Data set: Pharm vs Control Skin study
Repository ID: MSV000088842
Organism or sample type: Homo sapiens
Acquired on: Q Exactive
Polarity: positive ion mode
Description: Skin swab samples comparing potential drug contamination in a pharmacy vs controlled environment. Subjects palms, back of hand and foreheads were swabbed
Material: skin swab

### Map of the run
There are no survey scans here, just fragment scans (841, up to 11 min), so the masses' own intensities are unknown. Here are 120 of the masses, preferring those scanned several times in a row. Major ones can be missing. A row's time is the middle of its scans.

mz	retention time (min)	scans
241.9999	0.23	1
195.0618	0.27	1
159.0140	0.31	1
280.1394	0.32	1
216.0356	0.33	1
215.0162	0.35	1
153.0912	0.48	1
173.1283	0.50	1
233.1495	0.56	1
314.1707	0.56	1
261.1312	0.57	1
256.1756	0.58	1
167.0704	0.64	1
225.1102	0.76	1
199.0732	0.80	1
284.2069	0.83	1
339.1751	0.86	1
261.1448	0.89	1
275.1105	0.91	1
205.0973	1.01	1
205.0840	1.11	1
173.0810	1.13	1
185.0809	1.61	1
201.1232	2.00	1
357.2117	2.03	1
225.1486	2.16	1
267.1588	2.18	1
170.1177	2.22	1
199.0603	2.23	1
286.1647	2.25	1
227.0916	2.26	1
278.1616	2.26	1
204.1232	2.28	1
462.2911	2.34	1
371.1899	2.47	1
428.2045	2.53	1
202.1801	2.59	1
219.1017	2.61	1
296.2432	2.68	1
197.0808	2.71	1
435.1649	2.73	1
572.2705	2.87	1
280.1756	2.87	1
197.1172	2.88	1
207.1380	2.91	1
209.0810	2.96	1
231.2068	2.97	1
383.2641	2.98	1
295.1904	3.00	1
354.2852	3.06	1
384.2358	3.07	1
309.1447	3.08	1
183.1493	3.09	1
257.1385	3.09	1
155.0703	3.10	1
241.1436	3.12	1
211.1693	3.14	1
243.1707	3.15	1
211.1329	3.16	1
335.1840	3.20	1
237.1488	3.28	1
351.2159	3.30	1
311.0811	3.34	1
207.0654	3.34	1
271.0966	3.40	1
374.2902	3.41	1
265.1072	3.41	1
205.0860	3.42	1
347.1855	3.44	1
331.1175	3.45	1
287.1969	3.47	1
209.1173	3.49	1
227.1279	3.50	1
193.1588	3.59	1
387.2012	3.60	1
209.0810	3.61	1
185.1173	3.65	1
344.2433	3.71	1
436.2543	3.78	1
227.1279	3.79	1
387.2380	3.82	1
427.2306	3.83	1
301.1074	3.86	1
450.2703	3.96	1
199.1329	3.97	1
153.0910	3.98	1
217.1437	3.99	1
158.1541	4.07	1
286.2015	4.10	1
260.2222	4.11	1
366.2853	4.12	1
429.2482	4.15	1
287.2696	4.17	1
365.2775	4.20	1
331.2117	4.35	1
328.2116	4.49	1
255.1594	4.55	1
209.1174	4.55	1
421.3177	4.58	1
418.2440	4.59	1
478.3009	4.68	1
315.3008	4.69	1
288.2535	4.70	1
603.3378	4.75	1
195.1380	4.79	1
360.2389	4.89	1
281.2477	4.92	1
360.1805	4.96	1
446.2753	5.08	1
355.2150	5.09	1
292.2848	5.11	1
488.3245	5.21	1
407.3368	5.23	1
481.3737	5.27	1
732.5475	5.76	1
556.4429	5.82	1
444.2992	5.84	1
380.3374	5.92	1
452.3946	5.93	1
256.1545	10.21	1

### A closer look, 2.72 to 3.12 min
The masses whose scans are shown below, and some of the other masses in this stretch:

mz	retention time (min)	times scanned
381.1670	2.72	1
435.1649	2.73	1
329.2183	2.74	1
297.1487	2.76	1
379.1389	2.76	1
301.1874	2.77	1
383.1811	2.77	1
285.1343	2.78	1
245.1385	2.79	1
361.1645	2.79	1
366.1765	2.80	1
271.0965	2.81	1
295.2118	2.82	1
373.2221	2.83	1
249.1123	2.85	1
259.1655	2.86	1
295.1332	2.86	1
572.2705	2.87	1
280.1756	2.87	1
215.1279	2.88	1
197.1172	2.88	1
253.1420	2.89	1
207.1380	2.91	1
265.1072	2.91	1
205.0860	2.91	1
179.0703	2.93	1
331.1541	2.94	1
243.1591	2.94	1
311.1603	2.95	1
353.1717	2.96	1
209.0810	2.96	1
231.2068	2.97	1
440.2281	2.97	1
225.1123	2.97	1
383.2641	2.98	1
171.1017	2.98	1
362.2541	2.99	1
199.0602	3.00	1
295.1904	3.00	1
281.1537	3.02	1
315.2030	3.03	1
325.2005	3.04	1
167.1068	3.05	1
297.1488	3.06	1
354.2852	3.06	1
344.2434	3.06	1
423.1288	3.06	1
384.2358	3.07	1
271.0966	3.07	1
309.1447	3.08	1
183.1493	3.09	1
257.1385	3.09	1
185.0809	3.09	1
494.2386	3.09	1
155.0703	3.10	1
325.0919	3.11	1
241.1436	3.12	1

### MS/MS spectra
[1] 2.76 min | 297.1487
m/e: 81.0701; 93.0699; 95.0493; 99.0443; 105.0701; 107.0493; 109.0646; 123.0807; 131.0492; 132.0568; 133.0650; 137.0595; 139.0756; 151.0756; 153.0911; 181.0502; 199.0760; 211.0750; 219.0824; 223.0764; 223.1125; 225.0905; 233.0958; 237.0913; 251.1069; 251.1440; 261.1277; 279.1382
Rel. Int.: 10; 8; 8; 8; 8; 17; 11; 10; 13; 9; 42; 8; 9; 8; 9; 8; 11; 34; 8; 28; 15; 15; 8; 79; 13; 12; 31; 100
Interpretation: Ion formula C19H21O3+; adduct and structure open. Estimated probability 0.98.
Peak formulas, by exact mass: m/z 81.0701 C6H9+; m/z 93.0699 C7H9+; m/z 95.0493 C6H7O+; m/z 99.0443 C5H7O2+ (loss of C14H14O); m/z 105.0701 C8H9+ (loss of C11H12O3); m/z 107.0493 C7H7O+ (loss of C12H14O2); m/z 109.0646 C7H9O+ (loss of C12H12O2); m/z 123.0807 C8H11O+ (loss of C11H10O2); m/z 131.0492 C9H7O+ (loss of C10H14O2); m/z 133.0650 C9H9O+ (loss of C10H12O2); m/z 137.0595 C8H9O2+ (loss of C11H12O); m/z 139.0756 C8H11O2+ (loss of C11H10O); m/z 151.0756 C9H11O2+ (loss of C10H10O); m/z 153.0911 C9H13O2+ (loss of C10H8O); m/z 199.0760 C13H11O2+ (loss of C6H10O); m/z 211.0750 C14H11O2+ (loss of C5H10O); m/z 223.0764 C15H11O2+ (loss of C4H10O); m/z 223.1125 C16H15O+ (loss of C3H6O2); m/z 225.0905 C15H13O2+ (loss of C4H8O); m/z 233.0958 C17H13O+; m/z 237.0913 C16H13O2+ (loss of C3H8O); m/z 251.1069 C17H15O2+ (loss of C2H6O); m/z 251.1440 C18H19O+ (loss of CH2O2); m/z 261.1277 C19H17O+ (loss of 2 H2O); m/z 279.1382 C19H19O2+ (loss of H2O)

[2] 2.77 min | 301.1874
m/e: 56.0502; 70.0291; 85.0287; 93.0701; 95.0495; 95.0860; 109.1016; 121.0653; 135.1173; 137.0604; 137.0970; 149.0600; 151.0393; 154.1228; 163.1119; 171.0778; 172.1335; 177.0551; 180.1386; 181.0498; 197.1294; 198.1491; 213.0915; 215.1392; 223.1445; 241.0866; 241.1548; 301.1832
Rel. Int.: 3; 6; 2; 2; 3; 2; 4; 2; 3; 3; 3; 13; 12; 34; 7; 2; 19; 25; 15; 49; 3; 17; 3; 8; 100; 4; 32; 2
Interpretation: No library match. No formula scored well. Fragments with one fitting formula: 172.1335 C9H18NO2+, 163.1119 C11H15O+, 154.1228 C9H16NO+, 70.0291 C3H4NO+.

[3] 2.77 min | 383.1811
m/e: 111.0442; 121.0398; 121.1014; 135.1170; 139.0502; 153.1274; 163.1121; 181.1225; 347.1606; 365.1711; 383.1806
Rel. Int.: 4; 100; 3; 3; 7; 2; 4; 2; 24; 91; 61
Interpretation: Best ion formula, uncertain: C18H27N2O7+. Estimated probability 0.81.
Peak formulas, by exact mass: m/z 121.0398 C6H5N2O+; m/z 139.0502 C6H7N2O2+; m/z 347.1606 C18H23N2O5+ (loss of 2 H2O); m/z 365.1711 C18H25N2O6+ (loss of H2O); m/z 383.1806 C18H27N2O7+ (precursor)

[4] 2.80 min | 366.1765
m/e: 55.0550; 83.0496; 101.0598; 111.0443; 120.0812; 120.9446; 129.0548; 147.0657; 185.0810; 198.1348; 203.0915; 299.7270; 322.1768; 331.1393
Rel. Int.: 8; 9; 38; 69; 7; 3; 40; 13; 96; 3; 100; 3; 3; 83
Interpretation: Ion C15H28NO9+, likely [M+NH4]+ of C15H24O9; structure open. Estimated probability 0.99.
Chance of each structure for C15H24O9 [M+NH4]+: O=C(O)CCCCC(=O)OCC(CO)OC(=O)CCCCC(=O)O: 30%; O=C(O)CCCCC(=O)OCC(O)COC(=O)CCCCC(=O)O (in silico): 10%; something else: 60%
Peak formulas, by exact mass: m/z 55.0550 C4H7+; m/z 83.0496 C5H7O+; m/z 101.0598 C5H9O2+; m/z 111.0443 C6H7O2+; m/z 129.0548 C6H9O3+; m/z 147.0657 C6H11O4+; m/z 185.0810 C9H13O4+ (loss of C6H15NO5); m/z 203.0915 C9H15O5+ (loss of C6H13NO4); m/z 331.1393 C15H23O8+ (loss of H2O + NH3)

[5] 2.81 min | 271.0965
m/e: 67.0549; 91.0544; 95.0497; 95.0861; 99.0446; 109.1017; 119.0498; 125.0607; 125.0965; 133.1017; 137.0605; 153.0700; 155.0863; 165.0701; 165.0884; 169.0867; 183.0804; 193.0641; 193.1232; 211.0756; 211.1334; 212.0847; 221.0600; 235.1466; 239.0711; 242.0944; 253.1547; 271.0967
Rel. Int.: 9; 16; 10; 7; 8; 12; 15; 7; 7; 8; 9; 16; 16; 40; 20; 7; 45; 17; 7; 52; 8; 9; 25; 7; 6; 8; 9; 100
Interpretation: Ion C16H15O4+, likely [M+H]+ of C16H14O4; structure open. Estimated probability 0.92. Class: Stilbenes.
Chance of each structure for C16H14O4 [M+H]+: COc1cc(C=Cc2ccc(O)c(C=O)c2)ccc1O: 12%; COc1cc(C=Cc2ccc(O)cc2)cc(C=O)c1O (in silico): 5%; something else: 83%
Peak formulas, by exact mass: m/z 67.0549 C5H7+; m/z 91.0544 C7H7+ (loss of C9H8O4); m/z 95.0497 C6H7O+ (loss of C10H8O3); m/z 99.0446 C5H7O2+ (loss of C11H8O2); m/z 119.0498 C8H7O+ (loss of C8H8O3); m/z 125.0607 C7H9O2+ (loss of C9H6O2); m/z 137.0605 C8H9O2+ (loss of C8H6O2); m/z 153.0700 C12H9+ (loss of C4H6O4); m/z 155.0863 C12H11+ (loss of C4H4O4); m/z 165.0701 C13H9+ (loss of C3H6O4); m/z 183.0804 C13H11O+ (loss of C3H4O3); m/z 193.0641 C14H9O+ (loss of C2H6O3); m/z 211.0756 C14H11O2+ (loss of C2H4O2); m/z 221.0600 C15H9O2+; m/z 239.0711 C15H11O3+ (loss of CH4O); m/z 242.0944 C15H14O3+•; m/z 271.0967 C16H15O4+ (precursor)

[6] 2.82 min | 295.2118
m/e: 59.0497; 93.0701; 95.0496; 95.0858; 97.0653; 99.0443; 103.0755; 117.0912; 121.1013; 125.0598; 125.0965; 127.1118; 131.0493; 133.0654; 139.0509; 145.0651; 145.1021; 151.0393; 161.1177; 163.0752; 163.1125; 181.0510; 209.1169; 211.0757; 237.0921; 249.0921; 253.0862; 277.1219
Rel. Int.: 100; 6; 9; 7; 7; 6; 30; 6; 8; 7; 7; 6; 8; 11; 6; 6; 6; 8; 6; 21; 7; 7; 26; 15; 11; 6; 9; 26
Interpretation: Best ion formula, uncertain: C14H31O6+. Estimated probability 0.82.
Peak formulas, by exact mass: m/z 59.0497 C3H7O+; m/z 93.0701 C7H9+; m/z 95.0496 C6H7O+; m/z 95.0858 C7H11+; m/z 97.0653 C6H9O+; m/z 99.0443 C5H7O2+; m/z 103.0755 C5H11O2+ (loss of C9H20O4); m/z 117.0912 C6H13O2+ (loss of C8H18O4); m/z 121.1013 C9H13+; m/z 125.0598 C7H9O2+; m/z 125.0965 C8H13O+; m/z 127.1118 C8H15O+; m/z 133.0654 C9H9O+; m/z 145.1021 C11H13+; m/z 161.1177 C8H17O3+ (loss of C6H14O3); m/z 163.1125 C11H15O+

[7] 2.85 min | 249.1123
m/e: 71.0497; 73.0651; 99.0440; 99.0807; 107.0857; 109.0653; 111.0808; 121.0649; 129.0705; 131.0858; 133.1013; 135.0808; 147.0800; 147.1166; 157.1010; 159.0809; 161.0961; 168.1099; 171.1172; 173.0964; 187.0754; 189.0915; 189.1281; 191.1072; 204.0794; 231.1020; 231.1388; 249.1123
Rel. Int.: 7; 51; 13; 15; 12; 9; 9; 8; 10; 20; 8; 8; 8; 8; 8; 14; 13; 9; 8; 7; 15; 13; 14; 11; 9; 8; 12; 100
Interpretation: Ion formula C14H17O4+; adduct and structure open. Estimated probability 1.00.
Peak formulas, by exact mass: m/z 71.0497 C4H7O+ (loss of C10H10O3); m/z 73.0651 C4H9O+ (loss of C10H8O3); m/z 99.0440 C5H7O2+ (loss of C9H10O2); m/z 99.0807 C6H11O+ (loss of C8H6O3); m/z 107.0857 C8H11+ (loss of C6H6O4); m/z 109.0653 C7H9O+ (loss of C7H8O3); m/z 111.0808 C7H11O+ (loss of C7H6O3); m/z 121.0649 C8H9O+ (loss of C6H8O3); m/z 129.0705 C10H9+ (loss of C4H8O4); m/z 131.0858 C10H11+ (loss of C4H6O4); m/z 133.1013 C10H13+ (loss of C4H4O4); m/z 135.0808 C9H11O+ (loss of C5H6O3); m/z 147.0800 C10H11O+ (loss of C4H6O3); m/z 147.1166 C11H15+ (loss of C3H2O4); m/z 157.1010 C12H13+ (loss of C2H4O4); m/z 159.0809 C11H11O+ (loss of C3H6O3); m/z 161.0961 C11H13O+ (loss of C3H4O3); m/z 171.1172 C13H15+ (loss of CH2O4); m/z 173.0964 C12H13O+ (loss of C2H4O3); m/z 187.0754 C12H11O2+ (loss of C2H6O2); m/z 189.0915 C12H13O2+ (loss of C2H4O2); m/z 191.1072 C12H15O2+ (loss of C2H2O2); m/z 231.1020 C14H15O3+ (loss of H2O); m/z 249.1123 C14H17O4+ (precursor)

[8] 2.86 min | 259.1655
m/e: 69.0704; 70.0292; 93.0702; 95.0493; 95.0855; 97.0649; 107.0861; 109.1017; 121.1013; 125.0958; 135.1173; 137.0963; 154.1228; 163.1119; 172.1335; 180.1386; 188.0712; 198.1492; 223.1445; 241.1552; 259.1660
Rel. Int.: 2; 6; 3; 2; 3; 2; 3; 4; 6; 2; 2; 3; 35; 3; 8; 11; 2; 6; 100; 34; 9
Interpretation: Ion C12H23N2O4+, likely [M+H]+ of C12H22N2O4; structure open. Estimated probability 0.90. Class: Fatty Acyls.
Peak formulas, by exact mass: m/z 70.0292 C3H4NO+ (loss of C9H19NO3); m/z 109.1017 C8H13+ (loss of C4H10N2O4); m/z 121.1013 C9H13+ (loss of C3H10N2O4); m/z 154.1228 C9H16NO+ (loss of C3H7NO3); m/z 172.1335 C9H18NO2+ (loss of C3H5NO2); m/z 180.1386 C11H18NO+ (loss of CH5NO3); m/z 198.1492 C11H20NO2+ (loss of CH3NO2); m/z 223.1445 C12H19N2O2+ (loss of 2 H2O); m/z 241.1552 C12H21N2O3+ (loss of H2O); m/z 259.1660 C12H23N2O4+ (precursor)

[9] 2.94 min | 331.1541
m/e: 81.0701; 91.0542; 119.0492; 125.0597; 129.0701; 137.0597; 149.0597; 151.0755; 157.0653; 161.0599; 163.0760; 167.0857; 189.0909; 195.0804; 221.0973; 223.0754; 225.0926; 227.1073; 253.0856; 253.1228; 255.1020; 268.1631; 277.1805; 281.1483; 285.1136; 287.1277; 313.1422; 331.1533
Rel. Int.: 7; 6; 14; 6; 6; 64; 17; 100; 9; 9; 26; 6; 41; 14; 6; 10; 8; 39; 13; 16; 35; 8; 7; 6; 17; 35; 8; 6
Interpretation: Ion formula C19H23O5+; adduct and structure open. Estimated probability 1.00.
Peak formulas, by exact mass: m/z 81.0701 C6H9+; m/z 91.0542 C7H7+; m/z 119.0492 C8H7O+; m/z 125.0597 C7H9O2+; m/z 129.0701 C10H9+; m/z 137.0597 C8H9O2+ (loss of C11H14O3); m/z 149.0597 C9H9O2+ (loss of C10H14O3); m/z 151.0755 C9H11O2+ (loss of C10H12O3); m/z 157.0653 C11H9O+ (loss of C8H14O4); m/z 161.0599 C10H9O2+ (loss of C9H14O3); m/z 163.0760 C10H11O2+ (loss of C9H12O3); m/z 167.0857 C13H11+ (loss of C6H12O5); m/z 189.0909 C12H13O2+ (loss of C7H10O3); m/z 195.0804 C14H11O+ (loss of C5H12O4); m/z 221.0973 C16H13O+; m/z 227.1073 C15H15O2+ (loss of C4H8O3); m/z 253.0856 C16H13O3+; m/z 253.1228 C17H17O2+ (loss of C2H6O3); m/z 255.1020 C16H15O3+ (loss of C3H8O2); m/z 287.1277 C17H19O4+ (loss of C2H4O); m/z 331.1533 C19H23O5+ (precursor)

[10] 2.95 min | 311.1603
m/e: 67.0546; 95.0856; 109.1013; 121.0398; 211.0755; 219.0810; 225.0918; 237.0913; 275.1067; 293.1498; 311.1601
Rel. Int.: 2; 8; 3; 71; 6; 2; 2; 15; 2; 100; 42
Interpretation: Best ion formula, uncertain: C15H23N2O5+. The call may need more than this one scan. Estimated probability 0.67.
Peak formulas, by exact mass: m/z 95.0856 C7H11+; m/z 121.0398 C6H5N2O+ (loss of C9H18O4); m/z 211.0755 C14H11O2+; m/z 293.1498 C15H21N2O4+ (loss of H2O); m/z 311.1601 C15H23N2O5+ (precursor)

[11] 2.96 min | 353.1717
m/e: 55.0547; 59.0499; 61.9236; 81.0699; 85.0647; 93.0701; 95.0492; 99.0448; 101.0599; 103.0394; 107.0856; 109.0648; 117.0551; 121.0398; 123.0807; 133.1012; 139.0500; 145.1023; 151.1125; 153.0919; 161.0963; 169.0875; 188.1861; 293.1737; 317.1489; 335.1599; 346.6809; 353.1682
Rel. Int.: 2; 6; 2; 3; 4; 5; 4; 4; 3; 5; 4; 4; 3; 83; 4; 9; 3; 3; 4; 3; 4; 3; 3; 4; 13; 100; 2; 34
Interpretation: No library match. Tentative formulas, best first: C17H25N2O6+, score 0.62. If right, neutral C17H24N2O6, [M+H]+. Under C17H25N2O6+: fragments: 335.1599 C17H23N2O5+, 161.0963 C11H13O+, 151.1125 C10H15O+, 133.1012 C10H13+, 123.0807 C8H11O+, 121.0398 C6H5N2O+, 109.0648 C7H9O+, 103.0394 C4H7O3+, 99.0448 C5H7O2+, 93.0701 C7H9+, 59.0499 C3H7O+.

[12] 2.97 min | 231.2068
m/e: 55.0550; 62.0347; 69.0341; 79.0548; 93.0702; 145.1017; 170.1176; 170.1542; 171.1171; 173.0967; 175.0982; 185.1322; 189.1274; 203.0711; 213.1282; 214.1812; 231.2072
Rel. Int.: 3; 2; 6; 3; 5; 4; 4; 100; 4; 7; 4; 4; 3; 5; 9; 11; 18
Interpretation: Best ion formula, uncertain: C12H27N2O2+. Estimated probability 0.80.
Peak formulas, by exact mass: m/z 69.0341 C4H5O+; m/z 93.0702 C7H9+; m/z 170.1542 C10H20NO+ (loss of C2H7NO); m/z 214.1812 C12H24NO2+ (loss of NH3); m/z 231.2072 C12H27N2O2+ (precursor)

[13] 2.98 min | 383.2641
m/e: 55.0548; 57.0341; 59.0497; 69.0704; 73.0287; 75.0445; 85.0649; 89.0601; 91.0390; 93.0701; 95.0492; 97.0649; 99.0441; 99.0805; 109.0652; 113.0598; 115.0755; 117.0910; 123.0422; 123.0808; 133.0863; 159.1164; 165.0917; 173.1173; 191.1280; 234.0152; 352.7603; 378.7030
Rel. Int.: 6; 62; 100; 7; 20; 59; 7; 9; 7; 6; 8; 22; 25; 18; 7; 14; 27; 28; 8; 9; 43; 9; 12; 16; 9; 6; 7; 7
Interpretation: Ion C18H39O8+, likely [M+H]+ of C18H38O8; structure open. Estimated probability 0.83. Class: Organooxygen compounds.
Peak formulas, by exact mass: m/z 55.0548 C4H7+; m/z 57.0341 C3H5O+; m/z 59.0497 C3H7O+; m/z 69.0704 C5H9+; m/z 73.0287 C3H5O2+; m/z 75.0445 C3H7O2+; m/z 85.0649 C5H9O+; m/z 89.0601 C4H9O2+; m/z 91.0390 C3H7O3+; m/z 93.0701 C7H9+; m/z 95.0492 C6H7O+; m/z 97.0649 C6H9O+; m/z 99.0441 C5H7O2+; m/z 99.0805 C6H11O+; m/z 109.0652 C7H9O+; m/z 113.0598 C6H9O2+; m/z 115.0755 C6H11O2+; m/z 117.0910 C6H13O2+; m/z 123.0808 C8H11O+; m/z 133.0863 C6H13O3+; m/z 159.1164 C12H15+; m/z 165.0917 C10H13O2+; m/z 173.1173 C9H17O3+; m/z 191.1280 C9H19O4+ (loss of C9H20O4)

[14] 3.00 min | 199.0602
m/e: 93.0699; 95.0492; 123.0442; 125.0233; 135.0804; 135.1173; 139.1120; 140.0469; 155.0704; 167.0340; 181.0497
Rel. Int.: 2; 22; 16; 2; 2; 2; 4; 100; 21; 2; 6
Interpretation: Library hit: Syringic acid; C9H10O5; [M+H]+; COc1cc(C(=O)O)cc(OC)c1O.
Peak formulas, by exact mass: m/z 95.0492 C6H7O+ (loss of C3H4O4); m/z 123.0442 C7H7O2+ (loss of C2H4O3); m/z 125.0233 C6H5O3+ (loss of C3H6O2); m/z 140.0469 C7H8O3+•; m/z 155.0704 C8H11O3+ (loss of CO2); m/z 167.0340 C8H7O4+ (loss of CH4O); m/z 181.0497 C9H9O4+ (loss of H2O)

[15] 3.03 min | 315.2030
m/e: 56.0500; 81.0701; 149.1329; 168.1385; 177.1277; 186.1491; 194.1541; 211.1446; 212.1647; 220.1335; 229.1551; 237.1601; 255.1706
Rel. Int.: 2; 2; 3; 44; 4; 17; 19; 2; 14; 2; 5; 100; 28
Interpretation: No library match. Tentative formulas, best first: C14H27N4O4+, score 0.64. If right, neutral C14H26N4O4, [M+H]+. Under C14H27N4O4+: fragment formulas: 255.1706 C13H23N2O3+, 237.1601 C13H21N2O2+, 229.1551 C11H21N2O3+, 212.1647 C12H22NO2+, 194.1541 C12H20NO+, 186.1491 C10H20NO2+, 168.1385 C10H18NO+.

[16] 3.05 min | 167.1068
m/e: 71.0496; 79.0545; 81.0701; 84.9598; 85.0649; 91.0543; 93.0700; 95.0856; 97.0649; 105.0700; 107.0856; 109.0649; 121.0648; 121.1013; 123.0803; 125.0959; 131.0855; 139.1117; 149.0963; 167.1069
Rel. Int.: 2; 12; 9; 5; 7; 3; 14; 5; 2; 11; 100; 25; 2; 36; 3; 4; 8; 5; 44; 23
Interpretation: Ion formula C10H15O2+; adduct and structure open. Estimated probability 1.00.
Peak formulas, by exact mass: m/z 79.0545 C6H7+ (loss of C4H8O2); m/z 81.0701 C6H9+ (loss of C4H6O2); m/z 85.0649 C5H9O+ (loss of C5H6O); m/z 93.0700 C7H9+ (loss of C3H6O2); m/z 95.0856 C7H11+ (loss of C3H4O2); m/z 105.0700 C8H9+ (loss of C2H6O2); m/z 107.0856 C8H11+ (loss of C2H4O2); m/z 109.0649 C7H9O+ (loss of C3H6O); m/z 121.1013 C9H13+ (loss of CH2O2); m/z 125.0959 C8H13O+ (loss of C2H2O); m/z 131.0855 C10H11+ (loss of 2 H2O); m/z 139.1117 C9H15O+ (loss of CO); m/z 149.0963 C10H13O+ (loss of H2O); m/z 167.1069 C10H15O2+ (precursor)

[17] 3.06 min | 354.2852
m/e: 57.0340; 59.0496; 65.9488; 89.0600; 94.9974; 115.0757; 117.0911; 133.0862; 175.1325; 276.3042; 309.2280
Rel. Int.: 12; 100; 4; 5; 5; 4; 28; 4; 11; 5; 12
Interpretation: Ion C17H40NO6+, likely [M+NH4]+ of C17H36O6; structure open. Estimated probability 0.96. Class: Organooxygen compounds.
Chance of each structure for C17H36O6 [M+NH4]+: CCOCC(C)OCC(C)OCC(C)OCC(C)OCC(C)O: 46%; CCOC(C)COC(C)COC(C)COC(C)COC(C)CO: 29%; something else: 25%
Peak formulas, by exact mass: m/z 57.0340 C3H5O+; m/z 59.0496 C3H7O+; m/z 89.0600 C4H9O2+; m/z 115.0757 C6H11O2+; m/z 117.0911 C6H13O2+; m/z 133.0862 C6H13O3+; m/z 175.1325 C9H19O3+; m/z 309.2280 C15H33O6+ (loss of C2H7N)

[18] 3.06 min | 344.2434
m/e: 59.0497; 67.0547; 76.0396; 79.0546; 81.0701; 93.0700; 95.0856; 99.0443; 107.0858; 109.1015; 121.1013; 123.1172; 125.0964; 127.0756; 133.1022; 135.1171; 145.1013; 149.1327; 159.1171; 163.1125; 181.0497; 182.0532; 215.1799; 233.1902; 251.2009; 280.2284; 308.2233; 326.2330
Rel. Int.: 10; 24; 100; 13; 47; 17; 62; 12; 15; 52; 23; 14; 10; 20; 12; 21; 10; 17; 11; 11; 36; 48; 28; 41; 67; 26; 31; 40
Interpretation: Ion C18H34NO5+, likely [M+H]+ of C18H33NO5; structure open. Estimated probability 0.96. Class: Carboxylic acids and derivatives.
Chance of each structure for C18H33NO5 [M+H]+: O=C(O)CNC(=O)CCCCCCCCC(=O)CCCCCCO (in silico): 9%; 16-(carboxymethylamino)-16-oxohexadecanoic acid, O=C(O)CCCCCCCCCCCCCCC(=O)NCC(=O)O (in silico): 3%; something else: 88%
Peak formulas, by exact mass: m/z 59.0497 C3H7O+; m/z 67.0547 C5H7+; m/z 76.0396 C2H6NO2+; m/z 79.0546 C6H7+; m/z 81.0701 C6H9+; m/z 93.0700 C7H9+; m/z 95.0856 C7H11+; m/z 99.0443 C5H7O2+; m/z 107.0858 C8H11+; m/z 109.1015 C8H13+; m/z 121.1013 C9H13+; m/z 123.1172 C9H15+; m/z 125.0964 C8H13O+; m/z 127.0756 C7H11O2+; m/z 133.1022 C10H13+; m/z 135.1171 C10H15+; m/z 145.1013 C11H13+; m/z 149.1327 C11H17+ (loss of C7H17NO5); m/z 159.1171 C12H15+; m/z 163.1125 C11H15O+; m/z 181.0497 C9H9O4+; m/z 215.1799 C16H23+; m/z 233.1902 C16H25O+; m/z 251.2009 C16H27O2+ (loss of C2H7NO3); m/z 280.2284 C17H30NO2+ (loss of CH2O2 + H2O); m/z 308.2233 C18H30NO3+ (loss of 2 H2O); m/z 326.2330 C18H32NO4+ (loss of H2O)

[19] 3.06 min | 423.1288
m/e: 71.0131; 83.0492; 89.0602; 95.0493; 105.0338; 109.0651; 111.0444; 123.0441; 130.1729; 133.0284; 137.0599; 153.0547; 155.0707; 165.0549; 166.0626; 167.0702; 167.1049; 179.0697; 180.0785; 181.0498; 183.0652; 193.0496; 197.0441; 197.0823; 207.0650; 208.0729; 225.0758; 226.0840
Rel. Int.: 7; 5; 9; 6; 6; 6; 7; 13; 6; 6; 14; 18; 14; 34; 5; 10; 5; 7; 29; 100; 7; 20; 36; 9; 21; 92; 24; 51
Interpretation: Ion C20H23O10+, likely [M+H]+ of C20H22O10; structure open. Estimated probability 0.98.
Chance of each structure for C20H22O10 [M+H]+: COc1cc(C(=O)C(CO)Oc2c(OC)cc(C(=O)O)cc2OC)cc(OC)c1O: 47%; something else: 53%
Peak formulas, by exact mass: m/z 71.0131 C3H3O2+; m/z 83.0492 C5H7O+; m/z 89.0602 C4H9O2+; m/z 95.0493 C6H7O+; m/z 105.0338 C7H5O+; m/z 109.0651 C7H9O+; m/z 111.0444 C6H7O2+; m/z 123.0441 C7H7O2+; m/z 133.0284 C8H5O2+; m/z 137.0599 C8H9O2+; m/z 153.0547 C8H9O3+; m/z 155.0707 C8H11O3+; m/z 165.0549 C9H9O3+; m/z 167.0702 C9H11O3+; m/z 179.0697 C10H11O3+; m/z 180.0785 C10H12O3+•; m/z 181.0498 C9H9O4+; m/z 183.0652 C9H11O4+; m/z 193.0496 C10H9O4+; m/z 197.0441 C9H9O5+; m/z 207.0650 C11H11O4+; m/z 208.0729 C11H12O4+•; m/z 225.0758 C11H13O5+ (loss of C9H10O5); m/z 226.0840 C11H14O5+•

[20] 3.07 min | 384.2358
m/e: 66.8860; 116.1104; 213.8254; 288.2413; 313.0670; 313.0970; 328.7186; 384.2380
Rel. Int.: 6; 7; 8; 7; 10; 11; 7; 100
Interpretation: Ion formula C18H35NNaO6+; adduct and structure open. Another ion of the same compound would help confirm this.

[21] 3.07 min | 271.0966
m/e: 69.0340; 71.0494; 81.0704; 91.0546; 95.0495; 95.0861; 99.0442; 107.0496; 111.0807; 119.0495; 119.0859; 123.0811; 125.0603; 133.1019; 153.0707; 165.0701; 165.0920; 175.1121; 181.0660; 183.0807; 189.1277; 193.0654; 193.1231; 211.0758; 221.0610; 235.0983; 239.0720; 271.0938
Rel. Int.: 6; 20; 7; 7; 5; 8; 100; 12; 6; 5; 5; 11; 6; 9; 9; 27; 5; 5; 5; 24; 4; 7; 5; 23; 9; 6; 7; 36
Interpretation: Best ion formula, uncertain: C16H15O4+. May be an in-source fragment. Estimated probability 0.62.
Peak formulas, by exact mass: m/z 69.0340 C4H5O+; m/z 71.0494 C4H7O+; m/z 81.0704 C6H9+ (loss of C10H6O4); m/z 91.0546 C7H7+ (loss of C9H8O4); m/z 95.0495 C6H7O+ (loss of C10H8O3); m/z 99.0442 C5H7O2+ (loss of C11H8O2); m/z 107.0496 C7H7O+ (loss of C9H8O3); m/z 119.0495 C8H7O+ (loss of C8H8O3); m/z 119.0859 C9H11+ (loss of C7H4O4); m/z 123.0811 C8H11O+ (loss of C8H4O3); m/z 125.0603 C7H9O2+ (loss of C9H6O2); m/z 153.0707 C12H9+ (loss of C4H6O4); m/z 165.0701 C13H9+ (loss of C3H6O4); m/z 183.0807 C13H11O+ (loss of C3H4O3); m/z 193.0654 C14H9O+ (loss of C2H6O3); m/z 211.0758 C14H11O2+ (loss of C2H4O2); m/z 271.0938 C16H15O4+ (precursor)

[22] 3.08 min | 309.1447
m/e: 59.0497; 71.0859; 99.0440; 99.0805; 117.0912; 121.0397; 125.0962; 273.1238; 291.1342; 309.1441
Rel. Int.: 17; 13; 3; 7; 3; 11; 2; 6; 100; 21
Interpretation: Ion C15H21N2O5+, likely [M+H]+ of C15H20N2O5; structure open. Estimated probability 0.88.
Peak formulas, by exact mass: m/z 59.0497 C3H7O+; m/z 71.0859 C5H11+; m/z 99.0805 C6H11O+; m/z 121.0397 C6H5N2O+ (loss of C9H16O4); m/z 273.1238 C15H17N2O3+ (loss of 2 H2O); m/z 291.1342 C15H19N2O4+ (loss of H2O); m/z 309.1441 C15H21N2O5+ (precursor)

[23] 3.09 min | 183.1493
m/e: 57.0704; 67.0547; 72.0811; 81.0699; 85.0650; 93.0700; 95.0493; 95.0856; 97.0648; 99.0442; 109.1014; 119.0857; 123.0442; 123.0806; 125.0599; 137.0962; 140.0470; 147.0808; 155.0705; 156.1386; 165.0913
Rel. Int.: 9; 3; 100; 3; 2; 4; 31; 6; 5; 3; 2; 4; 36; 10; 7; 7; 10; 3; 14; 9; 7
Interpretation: Ion C10H19N2O+, likely [M+H]+ of C10H18N2O; structure open. Estimated probability 0.99.
Peak formulas, by exact mass: m/z 57.0704 C4H9+ (loss of C6H10N2O); m/z 72.0811 C4H10N+ (loss of C6H9NO); m/z 93.0700 C7H9+ (loss of C3H10N2O); m/z 95.0493 C6H7O+ (loss of C4H12N2); m/z 95.0856 C7H11+ (loss of C3H8N2O); m/z 97.0648 C6H9O+ (loss of C4H10N2); m/z 119.0857 C9H11+; m/z 123.0806 C8H11O+ (loss of C2H8N2); m/z 137.0962 C9H13O+ (loss of CH6N2); m/z 156.1386 C9H18NO+ (loss of HCN)

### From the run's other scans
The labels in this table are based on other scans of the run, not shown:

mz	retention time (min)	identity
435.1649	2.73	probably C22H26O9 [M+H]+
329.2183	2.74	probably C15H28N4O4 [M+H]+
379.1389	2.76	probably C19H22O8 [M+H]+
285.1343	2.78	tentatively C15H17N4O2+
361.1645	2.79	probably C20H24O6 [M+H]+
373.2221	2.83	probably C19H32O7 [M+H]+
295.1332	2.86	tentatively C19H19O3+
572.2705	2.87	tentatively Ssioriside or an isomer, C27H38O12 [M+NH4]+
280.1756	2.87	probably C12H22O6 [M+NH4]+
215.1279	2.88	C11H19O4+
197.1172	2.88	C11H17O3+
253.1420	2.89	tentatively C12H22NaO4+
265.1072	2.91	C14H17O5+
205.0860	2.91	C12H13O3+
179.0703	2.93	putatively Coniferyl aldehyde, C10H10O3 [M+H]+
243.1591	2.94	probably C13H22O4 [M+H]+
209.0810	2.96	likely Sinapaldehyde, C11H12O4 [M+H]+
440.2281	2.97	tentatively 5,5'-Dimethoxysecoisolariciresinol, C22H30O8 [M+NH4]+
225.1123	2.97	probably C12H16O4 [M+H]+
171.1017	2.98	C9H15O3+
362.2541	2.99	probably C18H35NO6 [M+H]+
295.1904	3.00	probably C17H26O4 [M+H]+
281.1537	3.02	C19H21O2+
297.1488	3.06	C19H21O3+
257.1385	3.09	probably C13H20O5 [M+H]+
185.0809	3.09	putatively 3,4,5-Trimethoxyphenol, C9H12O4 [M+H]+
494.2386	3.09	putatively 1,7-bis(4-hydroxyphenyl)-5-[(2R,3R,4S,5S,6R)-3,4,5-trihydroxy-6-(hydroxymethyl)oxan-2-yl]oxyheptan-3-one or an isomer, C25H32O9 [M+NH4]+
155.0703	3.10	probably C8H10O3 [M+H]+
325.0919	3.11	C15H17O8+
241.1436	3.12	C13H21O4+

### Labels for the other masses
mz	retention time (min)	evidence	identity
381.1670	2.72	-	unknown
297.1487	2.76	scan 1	C19H21O3+
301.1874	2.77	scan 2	unknown
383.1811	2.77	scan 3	tentatively C18H27N2O7+
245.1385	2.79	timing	probably [M+H-H2O]+ of the molecule that gives 280.1756 (C12H22O6)
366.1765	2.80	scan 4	probably C15H24O9 [M+NH4]+
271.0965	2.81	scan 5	probably C16H14O4 [M+H]+
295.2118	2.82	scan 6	tentatively C14H31O6+
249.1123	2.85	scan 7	C14H17O4+
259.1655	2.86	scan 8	probably C12H22N2O4 [M+H]+
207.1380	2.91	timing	probably [M+H-2H2O]+ of the molecule that gives 243.1591 (C13H22O4)
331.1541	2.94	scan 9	C19H23O5+
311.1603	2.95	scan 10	tentatively C15H23N2O5+
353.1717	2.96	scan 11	unknown
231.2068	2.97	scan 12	tentatively C12H27N2O2+
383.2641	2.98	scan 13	probably C18H38O8 [M+H]+
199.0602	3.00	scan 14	putatively Syringic acid, C9H10O5 [M+H]+
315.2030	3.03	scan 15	unknown
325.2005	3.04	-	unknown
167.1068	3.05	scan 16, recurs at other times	C10H15O2+ (perhaps background, or a peak's tail)
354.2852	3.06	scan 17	probably C17H36O6 [M+NH4]+
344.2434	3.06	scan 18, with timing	probably [M+H-H2O]+ of the molecule that gives 362.2541 (C18H35NO6)
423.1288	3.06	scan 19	probably C20H22O10 [M+H]+
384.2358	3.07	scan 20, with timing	probably [M+Na]+ of the molecule that gives 362.2541 (C18H35NO6)
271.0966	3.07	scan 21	tentatively C16H15O4+
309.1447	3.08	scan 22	probably C15H20N2O5 [M+H]+
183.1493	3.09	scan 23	probably C10H18N2O [M+H]+

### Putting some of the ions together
- At 2.87 min, 2 masses probably come from one molecule, C12H22O6: 280.1756 [M+NH4]+ and 245.1385 [M+H-H2O]+.
- At 2.94 min, 2 masses probably come from one molecule, C13H22O4: 243.1591 [M+H]+ and 207.1380 [M+H-2H2O]+.
- At 2.99 min, 3 masses probably come from one molecule, C18H35NO6: 362.2541 [M+H]+, 384.2358 [M+Na]+ and 344.2434 [M+H-H2O]+.